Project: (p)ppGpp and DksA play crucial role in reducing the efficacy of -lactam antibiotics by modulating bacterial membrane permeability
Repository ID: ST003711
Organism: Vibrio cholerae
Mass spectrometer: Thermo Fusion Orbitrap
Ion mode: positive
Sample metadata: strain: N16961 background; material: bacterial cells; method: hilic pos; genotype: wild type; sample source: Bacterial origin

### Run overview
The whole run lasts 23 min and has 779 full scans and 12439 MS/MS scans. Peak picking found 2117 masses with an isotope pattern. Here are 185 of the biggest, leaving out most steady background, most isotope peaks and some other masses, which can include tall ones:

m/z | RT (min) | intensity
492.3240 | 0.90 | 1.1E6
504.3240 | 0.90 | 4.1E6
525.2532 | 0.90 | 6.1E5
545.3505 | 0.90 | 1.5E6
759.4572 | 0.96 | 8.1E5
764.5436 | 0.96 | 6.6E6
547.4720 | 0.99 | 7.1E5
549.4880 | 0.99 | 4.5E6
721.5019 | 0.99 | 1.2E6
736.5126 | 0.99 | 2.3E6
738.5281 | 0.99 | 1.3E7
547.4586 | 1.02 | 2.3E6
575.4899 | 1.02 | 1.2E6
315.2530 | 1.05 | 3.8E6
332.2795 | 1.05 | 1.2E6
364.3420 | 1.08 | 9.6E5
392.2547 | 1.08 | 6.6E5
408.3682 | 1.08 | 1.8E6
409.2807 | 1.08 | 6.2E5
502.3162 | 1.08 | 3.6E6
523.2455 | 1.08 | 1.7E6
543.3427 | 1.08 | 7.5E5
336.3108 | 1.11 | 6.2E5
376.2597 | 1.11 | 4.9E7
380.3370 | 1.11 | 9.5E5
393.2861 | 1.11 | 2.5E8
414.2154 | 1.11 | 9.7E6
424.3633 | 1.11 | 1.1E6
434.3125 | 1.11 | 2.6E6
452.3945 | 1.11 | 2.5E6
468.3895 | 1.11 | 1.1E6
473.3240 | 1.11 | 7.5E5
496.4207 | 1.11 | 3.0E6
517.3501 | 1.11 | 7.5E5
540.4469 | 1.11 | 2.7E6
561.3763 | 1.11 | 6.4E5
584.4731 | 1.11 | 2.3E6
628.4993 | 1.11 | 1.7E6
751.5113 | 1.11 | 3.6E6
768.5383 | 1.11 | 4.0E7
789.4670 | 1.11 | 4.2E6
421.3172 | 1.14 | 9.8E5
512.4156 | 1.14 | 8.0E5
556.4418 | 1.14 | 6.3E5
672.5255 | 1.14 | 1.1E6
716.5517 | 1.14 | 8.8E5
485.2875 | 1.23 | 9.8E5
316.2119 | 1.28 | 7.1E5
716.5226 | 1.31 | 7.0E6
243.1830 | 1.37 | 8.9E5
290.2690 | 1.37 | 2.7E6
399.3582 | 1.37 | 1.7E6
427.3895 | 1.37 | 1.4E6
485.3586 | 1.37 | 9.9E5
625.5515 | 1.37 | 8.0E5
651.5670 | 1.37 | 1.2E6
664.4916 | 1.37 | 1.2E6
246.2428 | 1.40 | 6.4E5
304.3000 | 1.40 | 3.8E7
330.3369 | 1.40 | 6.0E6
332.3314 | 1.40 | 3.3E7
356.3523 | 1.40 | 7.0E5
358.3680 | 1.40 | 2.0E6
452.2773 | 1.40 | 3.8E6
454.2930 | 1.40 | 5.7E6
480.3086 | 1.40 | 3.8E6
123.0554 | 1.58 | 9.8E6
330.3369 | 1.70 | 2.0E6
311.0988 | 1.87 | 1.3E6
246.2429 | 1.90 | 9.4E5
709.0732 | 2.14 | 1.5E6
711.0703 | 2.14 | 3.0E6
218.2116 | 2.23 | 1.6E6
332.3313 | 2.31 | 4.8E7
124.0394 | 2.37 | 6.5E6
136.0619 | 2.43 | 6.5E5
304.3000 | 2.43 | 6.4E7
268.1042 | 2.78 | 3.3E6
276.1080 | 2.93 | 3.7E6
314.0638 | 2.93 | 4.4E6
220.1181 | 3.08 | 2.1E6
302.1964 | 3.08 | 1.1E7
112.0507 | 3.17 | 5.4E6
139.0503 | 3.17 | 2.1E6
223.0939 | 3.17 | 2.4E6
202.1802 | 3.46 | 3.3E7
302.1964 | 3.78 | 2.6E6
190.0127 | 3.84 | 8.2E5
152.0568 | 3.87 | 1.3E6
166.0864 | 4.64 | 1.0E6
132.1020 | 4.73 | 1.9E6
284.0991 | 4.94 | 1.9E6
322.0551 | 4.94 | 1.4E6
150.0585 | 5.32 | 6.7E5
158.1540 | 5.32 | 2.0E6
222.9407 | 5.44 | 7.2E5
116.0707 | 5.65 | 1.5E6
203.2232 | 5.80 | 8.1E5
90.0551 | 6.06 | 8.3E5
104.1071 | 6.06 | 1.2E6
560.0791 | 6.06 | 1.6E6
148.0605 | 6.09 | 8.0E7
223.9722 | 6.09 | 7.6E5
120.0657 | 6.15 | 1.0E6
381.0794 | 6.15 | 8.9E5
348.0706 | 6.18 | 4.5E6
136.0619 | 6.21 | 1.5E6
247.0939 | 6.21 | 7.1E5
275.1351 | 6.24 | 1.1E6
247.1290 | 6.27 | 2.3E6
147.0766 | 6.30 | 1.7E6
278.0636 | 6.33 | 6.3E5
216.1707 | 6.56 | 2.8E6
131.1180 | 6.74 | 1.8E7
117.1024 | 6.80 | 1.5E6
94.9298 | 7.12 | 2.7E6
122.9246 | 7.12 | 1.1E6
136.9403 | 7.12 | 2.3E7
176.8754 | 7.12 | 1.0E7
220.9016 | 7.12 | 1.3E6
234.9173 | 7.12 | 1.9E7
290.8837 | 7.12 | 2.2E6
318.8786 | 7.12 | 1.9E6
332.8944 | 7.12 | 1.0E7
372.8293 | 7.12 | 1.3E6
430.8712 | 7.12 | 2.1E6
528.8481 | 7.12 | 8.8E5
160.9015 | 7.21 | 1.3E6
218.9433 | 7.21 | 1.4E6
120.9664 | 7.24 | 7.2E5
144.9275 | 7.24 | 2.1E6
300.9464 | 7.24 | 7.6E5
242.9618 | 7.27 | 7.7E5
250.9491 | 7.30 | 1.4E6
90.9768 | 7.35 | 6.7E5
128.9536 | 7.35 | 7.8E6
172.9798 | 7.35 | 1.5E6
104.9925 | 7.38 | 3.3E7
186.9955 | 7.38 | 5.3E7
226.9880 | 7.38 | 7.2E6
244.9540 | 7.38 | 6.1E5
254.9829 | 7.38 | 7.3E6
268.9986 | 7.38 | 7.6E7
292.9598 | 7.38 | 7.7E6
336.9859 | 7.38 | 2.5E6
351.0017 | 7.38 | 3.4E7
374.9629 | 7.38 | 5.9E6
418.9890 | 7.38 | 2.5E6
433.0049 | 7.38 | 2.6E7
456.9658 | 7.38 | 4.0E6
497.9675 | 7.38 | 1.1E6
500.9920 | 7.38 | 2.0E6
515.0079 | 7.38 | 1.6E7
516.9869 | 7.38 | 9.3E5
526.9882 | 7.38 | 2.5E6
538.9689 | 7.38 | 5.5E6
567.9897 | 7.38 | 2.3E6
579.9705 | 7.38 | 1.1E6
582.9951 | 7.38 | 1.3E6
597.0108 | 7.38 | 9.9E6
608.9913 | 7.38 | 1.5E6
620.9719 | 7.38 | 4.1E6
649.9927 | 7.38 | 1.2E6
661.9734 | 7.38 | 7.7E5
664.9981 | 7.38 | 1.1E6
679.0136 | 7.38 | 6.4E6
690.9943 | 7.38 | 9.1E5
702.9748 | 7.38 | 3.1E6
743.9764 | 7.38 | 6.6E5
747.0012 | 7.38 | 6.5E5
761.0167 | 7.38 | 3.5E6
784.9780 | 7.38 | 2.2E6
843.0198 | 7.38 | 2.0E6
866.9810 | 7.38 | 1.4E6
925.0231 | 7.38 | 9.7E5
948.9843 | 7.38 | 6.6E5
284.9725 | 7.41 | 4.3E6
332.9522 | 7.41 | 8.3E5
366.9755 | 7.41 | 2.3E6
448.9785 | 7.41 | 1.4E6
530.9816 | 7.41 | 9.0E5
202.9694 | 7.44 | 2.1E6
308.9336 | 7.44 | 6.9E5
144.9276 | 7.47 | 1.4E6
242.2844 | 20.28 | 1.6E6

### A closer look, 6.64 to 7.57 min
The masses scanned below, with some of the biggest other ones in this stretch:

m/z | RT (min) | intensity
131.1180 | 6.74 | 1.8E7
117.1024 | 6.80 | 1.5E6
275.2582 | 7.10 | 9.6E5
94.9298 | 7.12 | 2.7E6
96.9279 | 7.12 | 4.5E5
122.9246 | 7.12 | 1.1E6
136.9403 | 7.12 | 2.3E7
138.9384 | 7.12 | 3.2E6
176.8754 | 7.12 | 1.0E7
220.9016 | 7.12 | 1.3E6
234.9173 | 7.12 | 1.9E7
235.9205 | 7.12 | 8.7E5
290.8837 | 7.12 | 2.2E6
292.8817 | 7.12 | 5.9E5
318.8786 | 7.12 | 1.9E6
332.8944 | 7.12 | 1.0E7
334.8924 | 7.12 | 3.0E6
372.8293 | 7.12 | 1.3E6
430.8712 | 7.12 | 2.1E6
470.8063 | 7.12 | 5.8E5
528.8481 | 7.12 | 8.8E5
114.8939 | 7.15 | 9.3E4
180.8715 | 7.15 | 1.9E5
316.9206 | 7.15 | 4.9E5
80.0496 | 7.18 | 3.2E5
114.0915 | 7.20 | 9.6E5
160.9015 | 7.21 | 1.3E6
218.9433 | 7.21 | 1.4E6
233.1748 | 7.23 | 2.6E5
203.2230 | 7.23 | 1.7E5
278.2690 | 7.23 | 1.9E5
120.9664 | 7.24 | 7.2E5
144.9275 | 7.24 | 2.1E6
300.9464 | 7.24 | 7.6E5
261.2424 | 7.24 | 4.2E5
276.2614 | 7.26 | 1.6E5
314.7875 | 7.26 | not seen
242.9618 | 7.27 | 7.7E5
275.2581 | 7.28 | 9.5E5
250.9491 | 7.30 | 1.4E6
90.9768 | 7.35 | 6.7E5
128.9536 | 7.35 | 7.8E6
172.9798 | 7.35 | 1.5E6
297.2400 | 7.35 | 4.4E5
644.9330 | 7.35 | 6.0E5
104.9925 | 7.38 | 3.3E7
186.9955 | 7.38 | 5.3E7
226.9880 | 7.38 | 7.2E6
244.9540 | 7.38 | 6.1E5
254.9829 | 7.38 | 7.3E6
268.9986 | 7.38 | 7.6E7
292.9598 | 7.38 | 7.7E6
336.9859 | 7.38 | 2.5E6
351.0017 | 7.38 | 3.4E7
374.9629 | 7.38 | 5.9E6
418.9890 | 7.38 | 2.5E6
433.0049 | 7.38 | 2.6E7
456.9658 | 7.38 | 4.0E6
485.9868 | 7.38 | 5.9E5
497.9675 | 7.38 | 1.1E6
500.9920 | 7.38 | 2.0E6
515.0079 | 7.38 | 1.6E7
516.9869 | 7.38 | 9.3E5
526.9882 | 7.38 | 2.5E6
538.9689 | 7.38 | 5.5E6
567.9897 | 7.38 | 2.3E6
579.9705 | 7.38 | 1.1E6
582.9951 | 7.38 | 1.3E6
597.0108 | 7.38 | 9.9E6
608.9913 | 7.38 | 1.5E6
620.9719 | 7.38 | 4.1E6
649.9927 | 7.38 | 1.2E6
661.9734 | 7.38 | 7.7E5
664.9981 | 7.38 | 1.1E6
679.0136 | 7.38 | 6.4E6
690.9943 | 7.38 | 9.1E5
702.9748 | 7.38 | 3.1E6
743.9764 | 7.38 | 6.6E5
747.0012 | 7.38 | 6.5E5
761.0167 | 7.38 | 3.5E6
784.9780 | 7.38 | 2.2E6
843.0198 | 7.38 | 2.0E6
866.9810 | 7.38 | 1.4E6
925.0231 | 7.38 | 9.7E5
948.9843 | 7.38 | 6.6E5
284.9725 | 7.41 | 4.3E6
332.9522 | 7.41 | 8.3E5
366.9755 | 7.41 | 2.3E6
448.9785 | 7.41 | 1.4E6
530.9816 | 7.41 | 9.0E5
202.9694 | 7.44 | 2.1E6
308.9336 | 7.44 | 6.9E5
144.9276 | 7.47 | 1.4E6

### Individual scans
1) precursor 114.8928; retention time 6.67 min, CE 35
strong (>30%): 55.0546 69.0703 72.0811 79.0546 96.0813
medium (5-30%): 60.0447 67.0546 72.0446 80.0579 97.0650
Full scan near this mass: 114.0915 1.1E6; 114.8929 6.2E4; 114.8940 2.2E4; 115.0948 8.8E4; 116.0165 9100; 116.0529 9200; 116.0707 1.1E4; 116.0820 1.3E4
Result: Not annotated. The spectrum may be mixed.

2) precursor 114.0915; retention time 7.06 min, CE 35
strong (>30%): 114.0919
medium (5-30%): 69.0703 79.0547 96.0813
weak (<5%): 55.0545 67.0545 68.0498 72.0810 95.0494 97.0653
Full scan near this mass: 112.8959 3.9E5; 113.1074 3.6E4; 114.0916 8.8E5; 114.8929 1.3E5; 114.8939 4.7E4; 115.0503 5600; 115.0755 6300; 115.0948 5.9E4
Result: The ion is C6H12NO+.
Peaks:
55.0545 C4H7+ (C2H5NO lost)
67.0545 C5H7+ (CH5NO lost)
68.0498 C4H6N+ (C2H6O lost)
69.0703 C5H9+ (CH3NO lost)
72.0810 C4H10N+ (C2H2O lost)
79.0547 C6H7+ (H2O + NH3 lost)
96.0813 C6H10N+ (H2O lost)
97.0653 C6H9O+ (NH3 lost)
114.0919 C6H12NO+ (precursor)

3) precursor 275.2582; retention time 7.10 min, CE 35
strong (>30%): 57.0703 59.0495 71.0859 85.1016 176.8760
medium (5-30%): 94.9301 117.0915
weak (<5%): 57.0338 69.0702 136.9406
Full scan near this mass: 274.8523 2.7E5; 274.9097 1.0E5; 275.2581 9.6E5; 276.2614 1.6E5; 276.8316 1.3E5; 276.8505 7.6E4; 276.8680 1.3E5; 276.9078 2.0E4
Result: Ion C16H35O3+, likely [M+H]+ of C16H34O3; structure open.
Ranked candidates for C16H34O3 [M+H]+:
1-(1-decoxypropan-2-yloxy)propan-2-ol, CCCCCCCCCCOCC(C)OCC(C)O (17%)
2-(2-decoxypropoxy)propan-1-ol, CCCCCCCCCCOC(C)COC(C)CO (4%)
other (79%)
Peaks:
57.0703 C4H9+
59.0495 C3H7O+
69.0702 C5H9+
71.0859 C5H11+
85.1016 C6H13+ (C10H22O3 lost)
117.0915 C6H13O2+ (C10H22O lost)

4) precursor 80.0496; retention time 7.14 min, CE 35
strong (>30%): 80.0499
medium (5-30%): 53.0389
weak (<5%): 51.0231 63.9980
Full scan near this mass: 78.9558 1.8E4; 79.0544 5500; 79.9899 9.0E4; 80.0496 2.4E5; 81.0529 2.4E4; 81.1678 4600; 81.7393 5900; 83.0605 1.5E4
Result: The ion is C5H6N+.
Peaks:
51.0231 C4H3+ (CH3N lost)
53.0389 C4H5+ (HCN lost)
80.0499 C5H6N+ (precursor)

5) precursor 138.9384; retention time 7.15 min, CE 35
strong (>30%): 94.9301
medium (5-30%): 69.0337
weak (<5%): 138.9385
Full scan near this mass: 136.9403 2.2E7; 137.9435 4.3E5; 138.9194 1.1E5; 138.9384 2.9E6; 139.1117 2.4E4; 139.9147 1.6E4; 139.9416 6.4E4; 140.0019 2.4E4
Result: Reads as inorganic or metal-containing ion.

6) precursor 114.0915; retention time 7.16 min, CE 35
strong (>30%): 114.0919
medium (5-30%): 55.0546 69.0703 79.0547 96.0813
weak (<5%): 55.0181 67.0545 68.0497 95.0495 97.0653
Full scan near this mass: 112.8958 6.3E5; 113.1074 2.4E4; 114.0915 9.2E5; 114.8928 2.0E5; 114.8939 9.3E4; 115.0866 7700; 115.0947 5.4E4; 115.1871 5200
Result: The ion is C6H12NO+.
Peaks:
55.0181 C3H3O+ (C3H9N lost)
55.0546 C4H7+ (C2H5NO lost)
67.0545 C5H7+ (CH5NO lost)
68.0497 C4H6N+ (C2H6O lost)
69.0703 C5H9+ (CH3NO lost)
79.0547 C6H7+ (H2O + NH3 lost)
96.0813 C6H10N+ (H2O lost)
97.0653 C6H9O+ (NH3 lost)
114.0919 C6H12NO+ (precursor)

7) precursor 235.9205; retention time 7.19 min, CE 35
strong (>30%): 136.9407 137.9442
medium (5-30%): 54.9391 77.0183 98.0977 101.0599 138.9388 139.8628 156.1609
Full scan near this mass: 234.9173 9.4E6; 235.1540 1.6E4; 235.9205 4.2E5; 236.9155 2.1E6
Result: Reads as inorganic or metal-containing ion.

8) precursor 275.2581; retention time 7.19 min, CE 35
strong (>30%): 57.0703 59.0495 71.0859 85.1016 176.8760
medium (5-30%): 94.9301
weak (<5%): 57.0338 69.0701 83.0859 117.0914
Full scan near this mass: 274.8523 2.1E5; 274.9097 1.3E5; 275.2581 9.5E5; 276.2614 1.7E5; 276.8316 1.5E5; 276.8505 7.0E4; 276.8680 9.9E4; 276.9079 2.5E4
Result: Ion C16H35O3+, likely [M+H]+ of C16H34O3; structure open.
Ranked candidates for C16H34O3 [M+H]+:
1-(1-decoxypropan-2-yloxy)propan-2-ol, CCCCCCCCCCOCC(C)OCC(C)O (17%)
2-(2-decoxypropoxy)propan-1-ol, CCCCCCCCCCOC(C)COC(C)CO (4%)
other (79%)
Peaks:
57.0703 C4H9+
59.0495 C3H7O+
71.0859 C5H11+
85.1016 C6H13+ (C10H22O3 lost)

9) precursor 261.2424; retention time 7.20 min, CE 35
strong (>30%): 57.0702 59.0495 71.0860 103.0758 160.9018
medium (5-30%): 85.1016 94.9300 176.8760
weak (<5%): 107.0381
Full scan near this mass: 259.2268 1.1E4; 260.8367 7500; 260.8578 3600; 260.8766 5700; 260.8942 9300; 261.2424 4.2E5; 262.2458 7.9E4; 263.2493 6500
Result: Ion C15H33O3+, likely [M+H]+ of C15H32O3; structure open. Class: Organooxygen compounds.
Ranked candidates for C15H32O3 [M+H]+:
1-[2-(2-methoxyethoxy)ethoxy]decane, CCCCCCCCCCOCCOCCOC (45%)
other (55%)
Peaks:
57.0702 C4H9+
59.0495 C3H7O+
71.0860 C5H11+ (C10H22O3 lost)
85.1016 C6H13+ (C9H20O3 lost)
103.0758 C5H11O2+ (C10H22O lost)

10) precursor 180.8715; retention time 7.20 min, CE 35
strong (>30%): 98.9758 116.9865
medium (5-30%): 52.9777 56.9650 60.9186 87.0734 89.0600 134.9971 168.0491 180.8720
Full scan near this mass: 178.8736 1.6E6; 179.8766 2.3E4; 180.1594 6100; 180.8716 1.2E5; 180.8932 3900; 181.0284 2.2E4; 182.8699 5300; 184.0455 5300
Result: Reads as inorganic or metal-containing ion.

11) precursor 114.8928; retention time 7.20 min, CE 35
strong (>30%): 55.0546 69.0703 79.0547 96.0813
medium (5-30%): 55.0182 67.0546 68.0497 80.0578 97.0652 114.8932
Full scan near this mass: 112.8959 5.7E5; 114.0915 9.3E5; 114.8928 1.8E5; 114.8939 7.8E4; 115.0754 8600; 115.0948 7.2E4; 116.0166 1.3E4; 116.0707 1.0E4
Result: Not annotated.

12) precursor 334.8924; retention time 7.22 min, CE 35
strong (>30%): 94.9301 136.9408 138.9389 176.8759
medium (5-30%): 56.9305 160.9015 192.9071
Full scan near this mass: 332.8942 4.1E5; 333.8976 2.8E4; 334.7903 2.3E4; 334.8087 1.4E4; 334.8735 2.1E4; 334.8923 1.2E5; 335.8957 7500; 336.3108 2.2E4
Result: Reads as inorganic or metal-containing ion.

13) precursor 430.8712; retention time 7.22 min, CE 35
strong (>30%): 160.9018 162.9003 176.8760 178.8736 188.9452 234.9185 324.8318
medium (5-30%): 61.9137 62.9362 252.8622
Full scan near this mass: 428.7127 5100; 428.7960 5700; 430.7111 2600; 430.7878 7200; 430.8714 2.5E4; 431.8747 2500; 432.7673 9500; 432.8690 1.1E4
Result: Reads as inorganic or metal-containing ion.

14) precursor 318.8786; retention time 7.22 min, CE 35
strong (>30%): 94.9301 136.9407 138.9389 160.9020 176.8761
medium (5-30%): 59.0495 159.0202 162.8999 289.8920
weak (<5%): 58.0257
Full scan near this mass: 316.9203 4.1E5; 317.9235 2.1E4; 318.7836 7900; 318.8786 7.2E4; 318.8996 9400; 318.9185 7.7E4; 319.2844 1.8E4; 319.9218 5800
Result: Reads as inorganic or metal-containing ion. The spectrum may be mixed.

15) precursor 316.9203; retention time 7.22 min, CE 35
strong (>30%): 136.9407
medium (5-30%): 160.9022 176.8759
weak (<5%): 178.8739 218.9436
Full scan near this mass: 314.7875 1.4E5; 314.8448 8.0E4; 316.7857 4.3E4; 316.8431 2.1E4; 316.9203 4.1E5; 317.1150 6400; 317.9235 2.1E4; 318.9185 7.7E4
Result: Reads as inorganic or metal-containing ion.

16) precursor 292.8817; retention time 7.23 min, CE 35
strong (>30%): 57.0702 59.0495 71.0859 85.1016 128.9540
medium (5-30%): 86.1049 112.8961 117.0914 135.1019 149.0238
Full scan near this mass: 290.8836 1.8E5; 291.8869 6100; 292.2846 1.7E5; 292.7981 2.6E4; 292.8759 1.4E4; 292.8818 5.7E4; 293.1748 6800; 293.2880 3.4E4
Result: Fragments with one fitting formula: 85.1016 C6H13+, 71.0859 C5H11+, 59.0495 C3H7O+, 57.0702 C4H9+. The spectrum may be mixed.

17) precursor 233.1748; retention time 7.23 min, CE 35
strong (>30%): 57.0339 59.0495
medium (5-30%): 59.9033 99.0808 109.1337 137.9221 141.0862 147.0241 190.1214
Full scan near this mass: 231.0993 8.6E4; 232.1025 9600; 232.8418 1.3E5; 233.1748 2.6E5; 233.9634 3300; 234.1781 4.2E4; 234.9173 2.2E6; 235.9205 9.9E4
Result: The ion is C12H25O4+.
Ranked candidates:
C=CCOCC(C)OCC(C)OCC(C)O as [M+H]+ (15%)
Tetrapropylene glycol, CC(O)COC(C)COC(C)COC(C)CO as [M+H-H2O]+ (5%)
other (80%)
Peaks:
57.0339 C3H5O+ (C9H20O3 lost)
59.0495 C3H7O+ (C9H18O3 lost)
99.0808 C6H11O+ (C6H14O3 lost)

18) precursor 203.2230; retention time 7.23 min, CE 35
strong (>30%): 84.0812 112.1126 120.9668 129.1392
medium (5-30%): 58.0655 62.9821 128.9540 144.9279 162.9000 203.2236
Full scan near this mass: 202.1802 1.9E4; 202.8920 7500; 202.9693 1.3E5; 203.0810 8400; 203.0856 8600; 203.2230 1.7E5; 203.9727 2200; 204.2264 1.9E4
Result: The ion is C10H27N4+. This scan alone may not settle the call. Much of the strong signal is not assigned to this ion.

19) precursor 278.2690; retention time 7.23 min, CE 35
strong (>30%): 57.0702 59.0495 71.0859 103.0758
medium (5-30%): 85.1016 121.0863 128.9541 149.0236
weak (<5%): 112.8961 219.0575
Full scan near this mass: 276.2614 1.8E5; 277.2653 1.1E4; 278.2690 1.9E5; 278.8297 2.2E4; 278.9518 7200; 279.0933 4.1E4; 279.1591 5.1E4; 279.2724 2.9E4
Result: Tentatively 1-[2-(2-methoxyethoxy)ethoxy]decane, CCCCCCCCCCOCCOCCOC or a related isomer (C15H32O3, [M+NH4]+). Class: Organooxygen compounds.
Peaks:
57.0702 C4H9+
59.0495 C3H7O+
71.0859 C5H11+
85.1016 C6H13+
103.0758 C5H11O2+
121.0863 C5H13O3+ (C10H23N lost)

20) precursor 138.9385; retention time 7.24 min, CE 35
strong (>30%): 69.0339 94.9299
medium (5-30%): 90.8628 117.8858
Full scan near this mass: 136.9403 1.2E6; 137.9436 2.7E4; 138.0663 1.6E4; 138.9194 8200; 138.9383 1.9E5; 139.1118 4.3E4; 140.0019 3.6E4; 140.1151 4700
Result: Reads as inorganic or metal-containing ion.

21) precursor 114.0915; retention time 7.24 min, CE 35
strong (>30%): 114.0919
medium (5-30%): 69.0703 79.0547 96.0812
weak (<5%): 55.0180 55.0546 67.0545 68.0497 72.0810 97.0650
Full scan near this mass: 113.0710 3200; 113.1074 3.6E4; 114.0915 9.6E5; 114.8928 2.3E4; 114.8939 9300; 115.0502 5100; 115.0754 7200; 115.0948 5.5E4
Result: The ion is C6H12NO+.
Peaks:
55.0180 C3H3O+ (C3H9N lost)
55.0546 C4H7+ (C2H5NO lost)
67.0545 C5H7+ (CH5NO lost)
68.0497 C4H6N+ (C2H6O lost)
69.0703 C5H9+ (CH3NO lost)
72.0810 C4H10N+ (C2H2O lost)
79.0547 C6H7+ (H2O + NH3 lost)
96.0812 C6H10N+ (H2O lost)
97.0650 C6H9O+ (NH3 lost)
114.0919 C6H12NO+ (precursor)

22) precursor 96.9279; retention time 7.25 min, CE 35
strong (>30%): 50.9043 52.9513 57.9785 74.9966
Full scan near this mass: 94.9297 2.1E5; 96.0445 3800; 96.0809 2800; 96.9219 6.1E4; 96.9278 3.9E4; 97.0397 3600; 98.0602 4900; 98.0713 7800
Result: Reads as inorganic or metal-containing ion. The spectrum may be mixed.

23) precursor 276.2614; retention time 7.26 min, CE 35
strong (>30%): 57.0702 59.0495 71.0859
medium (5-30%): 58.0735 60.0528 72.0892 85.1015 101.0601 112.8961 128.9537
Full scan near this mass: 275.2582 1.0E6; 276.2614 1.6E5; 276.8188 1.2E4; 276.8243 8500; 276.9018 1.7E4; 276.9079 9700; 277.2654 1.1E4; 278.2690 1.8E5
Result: Ion C16H35O3+, likely [M+H]+ of C16H34O3; structure open. The selected precursor is its M+1 isotope peak.

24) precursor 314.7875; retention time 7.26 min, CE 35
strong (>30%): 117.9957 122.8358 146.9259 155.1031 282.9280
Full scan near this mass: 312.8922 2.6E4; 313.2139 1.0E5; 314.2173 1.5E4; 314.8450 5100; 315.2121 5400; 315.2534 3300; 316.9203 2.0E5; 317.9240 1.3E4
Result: Reads as inorganic or metal-containing ion.

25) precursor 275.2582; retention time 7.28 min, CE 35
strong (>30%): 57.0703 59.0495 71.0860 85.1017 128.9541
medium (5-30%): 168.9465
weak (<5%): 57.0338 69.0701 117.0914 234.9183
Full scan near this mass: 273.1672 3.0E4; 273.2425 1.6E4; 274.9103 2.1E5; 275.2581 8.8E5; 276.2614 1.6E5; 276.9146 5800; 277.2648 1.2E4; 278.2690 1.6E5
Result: Ion C16H35O3+, likely [M+H]+ of C16H34O3; structure open.
Ranked candidates for C16H34O3 [M+H]+:
1-(1-decoxypropan-2-yloxy)propan-2-ol, CCCCCCCCCCOCC(C)OCC(C)O (11%)
CC(C)CCCC(C)CCOCC(C)OCC(C)O (in silico) (8%)
other (81%)
Peaks:
57.0703 C4H9+
59.0495 C3H7O+
71.0860 C5H11+
85.1017 C6H13+ (C10H22O3 lost)
117.0914 C6H13O2+ (C10H22O lost)

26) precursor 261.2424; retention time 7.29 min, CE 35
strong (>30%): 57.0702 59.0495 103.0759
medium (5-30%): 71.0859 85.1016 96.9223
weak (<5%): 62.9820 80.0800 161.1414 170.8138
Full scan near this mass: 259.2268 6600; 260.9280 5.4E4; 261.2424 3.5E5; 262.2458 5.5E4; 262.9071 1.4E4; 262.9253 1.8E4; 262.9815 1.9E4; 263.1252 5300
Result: Ion C15H33O3+, likely [M+H]+ of C15H32O3; structure open. Class: Organooxygen compounds.
Ranked candidates for C15H32O3 [M+H]+:
1-[2-(2-methoxyethoxy)ethoxy]decane, CCCCCCCCCCOCCOCCOC (45%)
other (55%)
Peaks:
57.0702 C4H9+
59.0495 C3H7O+
71.0859 C5H11+ (C10H22O3 lost)
85.1016 C6H13+ (C9H20O3 lost)
103.0759 C5H11O2+ (C10H22O lost)

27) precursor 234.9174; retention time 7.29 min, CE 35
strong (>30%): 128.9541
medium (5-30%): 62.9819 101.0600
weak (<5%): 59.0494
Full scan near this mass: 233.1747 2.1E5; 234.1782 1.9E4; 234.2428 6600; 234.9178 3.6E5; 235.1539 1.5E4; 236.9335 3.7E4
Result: Reads as inorganic or metal-containing ion.

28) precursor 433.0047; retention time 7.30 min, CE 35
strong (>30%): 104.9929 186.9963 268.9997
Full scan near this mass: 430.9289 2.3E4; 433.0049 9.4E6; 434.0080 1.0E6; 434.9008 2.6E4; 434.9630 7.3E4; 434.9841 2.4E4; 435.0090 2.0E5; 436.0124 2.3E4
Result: Probably not a sample metabolite as such: salt cluster ion, C10H15O10Na6+.

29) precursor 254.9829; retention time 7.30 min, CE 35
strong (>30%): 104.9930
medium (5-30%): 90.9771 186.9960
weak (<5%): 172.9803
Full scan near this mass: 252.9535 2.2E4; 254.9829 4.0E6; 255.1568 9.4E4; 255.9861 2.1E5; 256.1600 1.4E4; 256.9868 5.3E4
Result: Probably not a sample metabolite as such: salt cluster ion, C5H7O6Na4+.

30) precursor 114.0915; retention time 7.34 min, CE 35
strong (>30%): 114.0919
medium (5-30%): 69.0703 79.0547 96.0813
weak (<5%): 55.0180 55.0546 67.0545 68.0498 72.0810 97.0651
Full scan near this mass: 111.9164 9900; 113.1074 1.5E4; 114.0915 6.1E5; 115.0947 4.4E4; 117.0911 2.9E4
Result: The ion is C6H12NO+.
Peaks:
55.0180 C3H3O+ (C3H9N lost)
55.0546 C4H7+ (C2H5NO lost)
67.0545 C5H7+ (CH5NO lost)
68.0498 C4H6N+ (C2H6O lost)
69.0703 C5H9+ (CH3NO lost)
72.0810 C4H10N+ (C2H2O lost)
79.0547 C6H7+ (H2O + NH3 lost)
96.0813 C6H10N+ (H2O lost)
97.0651 C6H9O+ (NH3 lost)
114.0919 C6H12NO+ (precursor)

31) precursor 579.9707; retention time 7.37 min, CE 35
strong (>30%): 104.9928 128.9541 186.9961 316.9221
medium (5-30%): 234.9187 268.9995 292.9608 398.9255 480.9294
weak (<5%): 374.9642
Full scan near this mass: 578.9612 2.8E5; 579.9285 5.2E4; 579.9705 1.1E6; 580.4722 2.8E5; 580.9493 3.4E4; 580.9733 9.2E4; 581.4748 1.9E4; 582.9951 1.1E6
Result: Reads as inorganic or metal-containing ion.

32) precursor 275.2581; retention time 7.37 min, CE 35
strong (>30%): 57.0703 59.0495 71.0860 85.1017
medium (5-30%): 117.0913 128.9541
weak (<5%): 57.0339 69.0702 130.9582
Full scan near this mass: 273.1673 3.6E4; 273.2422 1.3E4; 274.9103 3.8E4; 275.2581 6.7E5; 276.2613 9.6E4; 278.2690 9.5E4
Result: Ion C16H35O3+, likely [M+H]+ of C16H34O3; structure open.
Ranked candidates for C16H34O3 [M+H]+:
1-(1-decoxypropan-2-yloxy)propan-2-ol, CCCCCCCCCCOCC(C)OCC(C)O (11%)
CC(C)CCCC(C)CCOCC(C)OCC(C)O (in silico) (8%)
other (81%)
Peaks:
57.0703 C4H9+
59.0495 C3H7O+
71.0860 C5H11+
85.1017 C6H13+ (C10H22O3 lost)
117.0913 C6H13O2+ (C10H22O lost)

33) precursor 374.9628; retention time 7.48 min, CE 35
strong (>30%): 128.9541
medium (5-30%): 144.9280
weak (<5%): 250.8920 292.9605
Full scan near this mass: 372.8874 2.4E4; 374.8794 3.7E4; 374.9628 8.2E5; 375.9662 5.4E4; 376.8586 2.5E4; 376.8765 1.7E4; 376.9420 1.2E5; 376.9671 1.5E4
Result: Reads as inorganic or metal-containing ion. This scan alone may not settle the call.

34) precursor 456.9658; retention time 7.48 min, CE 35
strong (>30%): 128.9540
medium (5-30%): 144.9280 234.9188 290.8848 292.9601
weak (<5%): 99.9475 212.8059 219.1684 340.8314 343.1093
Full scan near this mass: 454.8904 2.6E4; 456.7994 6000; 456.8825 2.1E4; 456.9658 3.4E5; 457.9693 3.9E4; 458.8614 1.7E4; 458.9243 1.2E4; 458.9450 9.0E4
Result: Reads as inorganic or metal-containing ion.

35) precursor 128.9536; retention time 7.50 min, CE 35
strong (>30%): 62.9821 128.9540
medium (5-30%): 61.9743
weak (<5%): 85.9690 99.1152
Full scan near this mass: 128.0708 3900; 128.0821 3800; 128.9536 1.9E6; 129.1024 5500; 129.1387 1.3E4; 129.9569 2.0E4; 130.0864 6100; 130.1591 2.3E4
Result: Reads as inorganic or metal-containing ion.

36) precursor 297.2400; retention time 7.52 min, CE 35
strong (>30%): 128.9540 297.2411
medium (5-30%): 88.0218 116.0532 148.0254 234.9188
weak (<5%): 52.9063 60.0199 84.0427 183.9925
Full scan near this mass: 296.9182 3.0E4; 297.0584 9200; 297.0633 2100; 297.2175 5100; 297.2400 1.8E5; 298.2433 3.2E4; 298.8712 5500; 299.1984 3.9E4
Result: The ion is C16H34NaO3+. Another ion of the same compound would help confirm this.

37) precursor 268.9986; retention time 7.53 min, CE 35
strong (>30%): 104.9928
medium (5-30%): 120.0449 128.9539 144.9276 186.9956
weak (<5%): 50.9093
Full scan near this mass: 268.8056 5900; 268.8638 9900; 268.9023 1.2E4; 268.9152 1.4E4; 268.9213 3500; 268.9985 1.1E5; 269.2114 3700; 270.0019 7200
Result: Probably not a sample metabolite as such: salt cluster ion, C6H9O6Na4+.

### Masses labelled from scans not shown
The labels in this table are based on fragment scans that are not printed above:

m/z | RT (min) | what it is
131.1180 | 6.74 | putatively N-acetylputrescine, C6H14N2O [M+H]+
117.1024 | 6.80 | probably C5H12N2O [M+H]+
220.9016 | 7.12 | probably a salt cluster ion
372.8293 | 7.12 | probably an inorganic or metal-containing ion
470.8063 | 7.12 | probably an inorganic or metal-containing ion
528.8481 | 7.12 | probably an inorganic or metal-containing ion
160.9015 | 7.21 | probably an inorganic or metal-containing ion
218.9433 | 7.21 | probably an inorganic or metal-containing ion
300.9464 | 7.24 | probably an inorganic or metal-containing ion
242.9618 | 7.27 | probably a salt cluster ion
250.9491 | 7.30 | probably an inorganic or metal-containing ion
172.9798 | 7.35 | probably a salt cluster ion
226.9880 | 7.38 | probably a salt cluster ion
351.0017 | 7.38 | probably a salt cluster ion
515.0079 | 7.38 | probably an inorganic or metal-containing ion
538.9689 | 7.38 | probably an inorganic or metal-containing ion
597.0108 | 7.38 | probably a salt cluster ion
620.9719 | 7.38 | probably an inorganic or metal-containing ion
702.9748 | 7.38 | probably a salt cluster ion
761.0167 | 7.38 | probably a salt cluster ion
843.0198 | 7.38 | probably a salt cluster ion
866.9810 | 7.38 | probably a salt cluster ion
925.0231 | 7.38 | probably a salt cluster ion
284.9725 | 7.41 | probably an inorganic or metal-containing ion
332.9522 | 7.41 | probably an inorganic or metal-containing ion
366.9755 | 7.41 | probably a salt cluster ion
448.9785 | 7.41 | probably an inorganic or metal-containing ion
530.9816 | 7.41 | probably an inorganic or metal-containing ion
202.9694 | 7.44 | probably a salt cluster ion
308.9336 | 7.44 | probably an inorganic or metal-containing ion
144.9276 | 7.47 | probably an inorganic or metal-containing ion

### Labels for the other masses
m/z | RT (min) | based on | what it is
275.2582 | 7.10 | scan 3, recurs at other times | probably C16H34O3 [M+H]+ (perhaps background, or a peak's tail)
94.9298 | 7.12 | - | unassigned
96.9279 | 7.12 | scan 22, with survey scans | probably an isotope peak of 94.9298
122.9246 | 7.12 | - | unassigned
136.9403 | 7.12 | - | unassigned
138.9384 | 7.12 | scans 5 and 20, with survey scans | probably an isotope peak of 136.9403
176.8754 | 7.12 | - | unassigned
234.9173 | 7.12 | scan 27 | probably an inorganic or metal-containing ion
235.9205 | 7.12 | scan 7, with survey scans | probably an isotope peak of 234.9173
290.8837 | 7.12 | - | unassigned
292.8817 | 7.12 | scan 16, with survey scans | probably an isotope peak of 290.8837
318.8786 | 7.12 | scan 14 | probably an inorganic or metal-containing ion
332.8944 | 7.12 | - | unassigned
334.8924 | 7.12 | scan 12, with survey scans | probably an isotope peak of 332.8944
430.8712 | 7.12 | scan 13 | probably an inorganic or metal-containing ion
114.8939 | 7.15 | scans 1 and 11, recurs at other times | unassigned (perhaps background, or a peak's tail)
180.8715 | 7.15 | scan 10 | probably an inorganic or metal-containing ion
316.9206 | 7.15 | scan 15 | probably an inorganic or metal-containing ion
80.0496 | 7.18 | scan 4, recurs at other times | C5H6N+ (perhaps background, or a peak's tail)
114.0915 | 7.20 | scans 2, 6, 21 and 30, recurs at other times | C6H12NO+ (perhaps background, or a peak's tail)
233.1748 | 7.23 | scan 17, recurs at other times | C12H25O4+ (perhaps background, or a peak's tail)
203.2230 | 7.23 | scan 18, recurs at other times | probably C10H27N4+ (the spectrum may be mixed) (perhaps background, or a peak's tail)
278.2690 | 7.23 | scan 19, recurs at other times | tentatively 1-[2-(2-methoxyethoxy)ethoxy]decane or an isomer, C15H32O3 [M+NH4]+, usually a lab contaminant (perhaps background, or a peak's tail)
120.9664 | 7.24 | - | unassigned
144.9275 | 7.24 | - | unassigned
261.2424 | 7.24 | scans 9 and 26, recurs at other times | probably C15H32O3 [M+H]+ (perhaps background, or a peak's tail)
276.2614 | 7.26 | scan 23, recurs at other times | perhaps an isotope peak of C16H35O3+ (perhaps background, or a peak's tail)
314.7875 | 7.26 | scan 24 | probably an inorganic or metal-containing ion (not in the survey scan, so doubtful)
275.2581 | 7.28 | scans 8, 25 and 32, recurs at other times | probably C16H34O3 [M+H]+ (perhaps background, or a peak's tail)
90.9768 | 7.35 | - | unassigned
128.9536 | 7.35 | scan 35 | probably an inorganic or metal-containing ion
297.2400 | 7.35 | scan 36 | probably C16H34NaO3+
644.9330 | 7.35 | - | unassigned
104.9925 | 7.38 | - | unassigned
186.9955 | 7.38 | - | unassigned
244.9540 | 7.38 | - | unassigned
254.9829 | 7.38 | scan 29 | probably a salt cluster ion
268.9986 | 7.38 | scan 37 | probably a salt cluster ion
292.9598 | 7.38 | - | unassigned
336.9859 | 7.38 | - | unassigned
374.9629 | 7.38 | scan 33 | probably an inorganic or metal-containing ion
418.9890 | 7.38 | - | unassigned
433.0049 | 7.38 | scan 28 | probably a salt cluster ion
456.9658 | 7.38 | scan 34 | probably an inorganic or metal-containing ion
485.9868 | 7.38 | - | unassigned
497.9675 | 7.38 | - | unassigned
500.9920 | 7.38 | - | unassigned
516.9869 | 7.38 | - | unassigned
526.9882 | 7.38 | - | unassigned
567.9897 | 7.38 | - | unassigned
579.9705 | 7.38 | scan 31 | probably an inorganic or metal-containing ion
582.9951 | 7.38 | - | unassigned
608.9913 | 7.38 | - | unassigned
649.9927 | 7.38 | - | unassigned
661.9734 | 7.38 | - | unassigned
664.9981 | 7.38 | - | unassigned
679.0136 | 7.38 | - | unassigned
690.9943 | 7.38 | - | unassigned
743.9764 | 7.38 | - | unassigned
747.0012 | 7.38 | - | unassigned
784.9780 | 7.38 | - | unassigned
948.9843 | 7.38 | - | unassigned